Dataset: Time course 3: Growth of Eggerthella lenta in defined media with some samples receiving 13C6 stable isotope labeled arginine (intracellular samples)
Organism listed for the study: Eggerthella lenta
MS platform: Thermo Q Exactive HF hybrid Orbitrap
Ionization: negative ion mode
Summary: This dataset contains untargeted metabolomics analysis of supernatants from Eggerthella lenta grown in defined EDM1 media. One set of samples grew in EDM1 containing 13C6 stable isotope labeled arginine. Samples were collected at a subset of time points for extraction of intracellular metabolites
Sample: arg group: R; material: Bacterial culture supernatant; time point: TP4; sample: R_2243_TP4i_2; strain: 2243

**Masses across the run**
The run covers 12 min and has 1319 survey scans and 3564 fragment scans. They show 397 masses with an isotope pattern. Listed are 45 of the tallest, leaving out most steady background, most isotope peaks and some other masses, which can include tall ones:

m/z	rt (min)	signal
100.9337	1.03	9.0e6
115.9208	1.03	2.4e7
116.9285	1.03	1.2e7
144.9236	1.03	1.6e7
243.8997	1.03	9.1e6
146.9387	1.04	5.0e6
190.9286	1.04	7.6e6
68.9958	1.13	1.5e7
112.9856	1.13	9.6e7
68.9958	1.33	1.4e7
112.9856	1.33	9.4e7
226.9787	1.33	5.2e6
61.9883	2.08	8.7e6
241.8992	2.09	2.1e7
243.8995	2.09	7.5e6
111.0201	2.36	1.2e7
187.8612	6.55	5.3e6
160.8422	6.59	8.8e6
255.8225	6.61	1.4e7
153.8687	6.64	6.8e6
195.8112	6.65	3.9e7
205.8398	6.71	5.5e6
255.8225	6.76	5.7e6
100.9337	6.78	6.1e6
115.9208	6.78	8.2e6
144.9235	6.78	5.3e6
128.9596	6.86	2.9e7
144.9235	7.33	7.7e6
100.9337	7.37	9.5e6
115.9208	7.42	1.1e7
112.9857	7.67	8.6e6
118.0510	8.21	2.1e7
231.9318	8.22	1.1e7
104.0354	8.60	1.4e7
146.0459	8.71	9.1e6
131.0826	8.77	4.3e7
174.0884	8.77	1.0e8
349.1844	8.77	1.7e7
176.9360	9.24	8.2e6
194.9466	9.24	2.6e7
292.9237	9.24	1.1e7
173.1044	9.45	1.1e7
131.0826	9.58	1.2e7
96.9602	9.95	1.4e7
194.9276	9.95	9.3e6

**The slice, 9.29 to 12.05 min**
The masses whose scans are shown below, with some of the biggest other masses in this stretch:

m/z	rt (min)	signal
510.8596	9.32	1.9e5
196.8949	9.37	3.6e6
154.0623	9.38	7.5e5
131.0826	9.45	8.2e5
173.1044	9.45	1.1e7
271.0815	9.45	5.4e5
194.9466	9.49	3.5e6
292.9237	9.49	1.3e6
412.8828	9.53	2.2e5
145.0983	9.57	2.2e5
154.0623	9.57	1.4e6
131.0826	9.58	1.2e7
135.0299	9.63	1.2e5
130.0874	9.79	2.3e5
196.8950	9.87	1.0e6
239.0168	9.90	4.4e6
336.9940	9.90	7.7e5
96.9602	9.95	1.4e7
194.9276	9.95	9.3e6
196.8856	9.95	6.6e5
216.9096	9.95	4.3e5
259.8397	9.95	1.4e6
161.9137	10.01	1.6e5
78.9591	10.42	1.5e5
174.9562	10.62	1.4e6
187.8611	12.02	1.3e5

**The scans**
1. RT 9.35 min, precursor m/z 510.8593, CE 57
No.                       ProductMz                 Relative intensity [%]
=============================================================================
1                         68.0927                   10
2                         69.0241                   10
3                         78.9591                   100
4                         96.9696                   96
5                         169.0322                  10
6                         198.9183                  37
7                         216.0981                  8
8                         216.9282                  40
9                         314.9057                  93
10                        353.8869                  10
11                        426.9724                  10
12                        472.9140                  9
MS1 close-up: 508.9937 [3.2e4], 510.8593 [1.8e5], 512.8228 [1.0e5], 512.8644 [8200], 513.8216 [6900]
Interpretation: Likely inorganic or metal-containing ion.

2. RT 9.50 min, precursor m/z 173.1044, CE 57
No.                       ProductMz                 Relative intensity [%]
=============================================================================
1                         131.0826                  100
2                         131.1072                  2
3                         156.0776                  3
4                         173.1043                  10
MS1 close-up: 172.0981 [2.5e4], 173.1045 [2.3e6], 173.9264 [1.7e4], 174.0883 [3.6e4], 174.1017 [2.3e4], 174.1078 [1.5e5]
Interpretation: C6H14N4O2, seen as [M-H]-; assigned to Arginine, NC(N)=NCCCC(N)C(=O)O.
Possible structures for C6H14N4O2 [M-H]- (probability): Arginine, NC(N)=NCCCC(N)C(=O)O, p=92%; other, p=8%
Assigned peaks: 131.0826: C5H11N2O2- (loss of CH2N2); 173.1043: precursor

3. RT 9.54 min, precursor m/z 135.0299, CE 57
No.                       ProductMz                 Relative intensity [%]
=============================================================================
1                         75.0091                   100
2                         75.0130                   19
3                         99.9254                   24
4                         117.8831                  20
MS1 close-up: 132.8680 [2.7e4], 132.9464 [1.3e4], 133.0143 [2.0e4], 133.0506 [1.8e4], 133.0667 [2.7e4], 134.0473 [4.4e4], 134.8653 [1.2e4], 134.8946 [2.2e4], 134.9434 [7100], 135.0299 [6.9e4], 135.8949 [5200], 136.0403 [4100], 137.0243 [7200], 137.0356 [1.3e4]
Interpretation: The ion is C4H7O5-.
Assigned peaks: 75.0091: C2H3O3- (loss of C2H4O2)

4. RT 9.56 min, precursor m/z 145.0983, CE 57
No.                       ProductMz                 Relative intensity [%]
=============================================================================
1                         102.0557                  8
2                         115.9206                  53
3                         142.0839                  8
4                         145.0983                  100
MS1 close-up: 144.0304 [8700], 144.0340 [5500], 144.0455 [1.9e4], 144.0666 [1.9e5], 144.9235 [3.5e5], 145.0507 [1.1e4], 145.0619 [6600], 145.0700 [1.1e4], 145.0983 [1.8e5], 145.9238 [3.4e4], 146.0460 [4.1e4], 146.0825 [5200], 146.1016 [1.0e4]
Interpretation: Best ion formula, uncertain: C6H13N2O2-. The spectrum may be mixed.

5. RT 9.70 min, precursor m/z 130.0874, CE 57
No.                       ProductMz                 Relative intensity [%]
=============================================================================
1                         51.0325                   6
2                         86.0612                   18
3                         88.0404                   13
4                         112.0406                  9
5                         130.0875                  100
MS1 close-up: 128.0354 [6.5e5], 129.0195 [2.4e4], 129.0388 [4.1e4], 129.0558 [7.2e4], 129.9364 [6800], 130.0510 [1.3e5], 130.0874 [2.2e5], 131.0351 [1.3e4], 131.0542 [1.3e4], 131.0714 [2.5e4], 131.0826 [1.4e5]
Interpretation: Likely formula C6H13NO2 ([M-H]-, ion C6H12NO2-).
Possible structures for C6H13NO2 [M-H]- (probability): Leucine, CC(C)CC(N)C(=O)O, p=14%; other, p=86%
Assigned peaks: 86.0612: C4H8NO- (loss of C2H4O); 88.0404: C3H6NO2- (loss of C3H6); 130.0875: precursor

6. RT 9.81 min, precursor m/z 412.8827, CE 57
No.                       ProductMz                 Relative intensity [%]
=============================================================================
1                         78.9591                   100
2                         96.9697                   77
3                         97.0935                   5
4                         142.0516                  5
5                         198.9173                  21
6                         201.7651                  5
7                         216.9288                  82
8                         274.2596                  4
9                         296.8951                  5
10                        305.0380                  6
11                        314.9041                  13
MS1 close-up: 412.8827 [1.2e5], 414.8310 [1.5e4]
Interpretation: Likely inorganic or metal-containing ion.

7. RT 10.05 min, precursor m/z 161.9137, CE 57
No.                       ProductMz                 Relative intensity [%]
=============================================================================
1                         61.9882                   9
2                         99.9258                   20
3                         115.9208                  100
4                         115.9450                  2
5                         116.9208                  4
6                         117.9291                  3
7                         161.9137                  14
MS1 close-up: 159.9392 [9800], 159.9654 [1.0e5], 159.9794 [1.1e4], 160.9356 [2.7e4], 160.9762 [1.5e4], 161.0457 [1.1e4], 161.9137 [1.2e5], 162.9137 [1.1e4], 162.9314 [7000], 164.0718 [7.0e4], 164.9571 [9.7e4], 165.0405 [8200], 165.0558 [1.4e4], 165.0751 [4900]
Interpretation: Likely inorganic or metal-containing ion.

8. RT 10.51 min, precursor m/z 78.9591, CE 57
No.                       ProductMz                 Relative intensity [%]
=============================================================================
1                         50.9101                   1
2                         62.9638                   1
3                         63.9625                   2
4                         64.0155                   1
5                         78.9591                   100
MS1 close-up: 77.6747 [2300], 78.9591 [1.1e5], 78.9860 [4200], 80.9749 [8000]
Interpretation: Likely inorganic or metal-containing ion.

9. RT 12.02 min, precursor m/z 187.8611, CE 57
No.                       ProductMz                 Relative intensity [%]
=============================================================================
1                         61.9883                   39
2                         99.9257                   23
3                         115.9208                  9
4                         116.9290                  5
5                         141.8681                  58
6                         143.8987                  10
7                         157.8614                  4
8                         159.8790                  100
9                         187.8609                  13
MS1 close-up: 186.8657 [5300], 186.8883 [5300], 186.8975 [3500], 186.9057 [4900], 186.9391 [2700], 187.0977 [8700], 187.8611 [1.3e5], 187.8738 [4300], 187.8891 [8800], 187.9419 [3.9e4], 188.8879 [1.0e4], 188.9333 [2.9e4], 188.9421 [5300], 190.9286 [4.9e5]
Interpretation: Likely inorganic or metal-containing ion.

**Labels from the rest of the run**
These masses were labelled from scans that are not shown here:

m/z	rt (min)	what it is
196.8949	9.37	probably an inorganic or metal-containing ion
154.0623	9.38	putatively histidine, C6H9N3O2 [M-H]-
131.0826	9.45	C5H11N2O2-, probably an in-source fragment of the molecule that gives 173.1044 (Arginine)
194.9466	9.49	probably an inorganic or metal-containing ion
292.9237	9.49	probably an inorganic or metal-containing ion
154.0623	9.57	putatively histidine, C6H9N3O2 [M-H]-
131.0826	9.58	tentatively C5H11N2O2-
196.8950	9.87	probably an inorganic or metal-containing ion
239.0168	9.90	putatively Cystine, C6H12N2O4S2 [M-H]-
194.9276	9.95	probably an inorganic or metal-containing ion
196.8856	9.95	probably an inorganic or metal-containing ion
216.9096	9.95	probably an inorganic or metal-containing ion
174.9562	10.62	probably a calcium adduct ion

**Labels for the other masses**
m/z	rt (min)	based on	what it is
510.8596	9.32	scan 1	probably an inorganic or metal-containing ion
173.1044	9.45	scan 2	Arginine, C6H14N4O2 [M-H]-
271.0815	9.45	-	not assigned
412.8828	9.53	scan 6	probably an inorganic or metal-containing ion
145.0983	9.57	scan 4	tentatively C6H13N2O2- (the spectrum may be mixed)
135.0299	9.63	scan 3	C4H7O5-
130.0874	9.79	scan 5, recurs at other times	probably C6H13NO2 [M-H]- (perhaps background, or a peak's tail)
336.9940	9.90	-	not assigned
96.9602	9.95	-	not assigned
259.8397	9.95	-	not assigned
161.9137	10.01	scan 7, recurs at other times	probably an inorganic or metal-containing ion (perhaps background, or a peak's tail)
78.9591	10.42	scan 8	probably an inorganic or metal-containing ion
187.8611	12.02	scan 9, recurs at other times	probably an inorganic or metal-containing ion (perhaps background, or a peak's tail)

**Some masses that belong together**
- At 9.45 min, 2 masses probably come from one molecule, Arginine (C6H14N4O2): 173.1044 [M-H]- and 131.0826 fragment.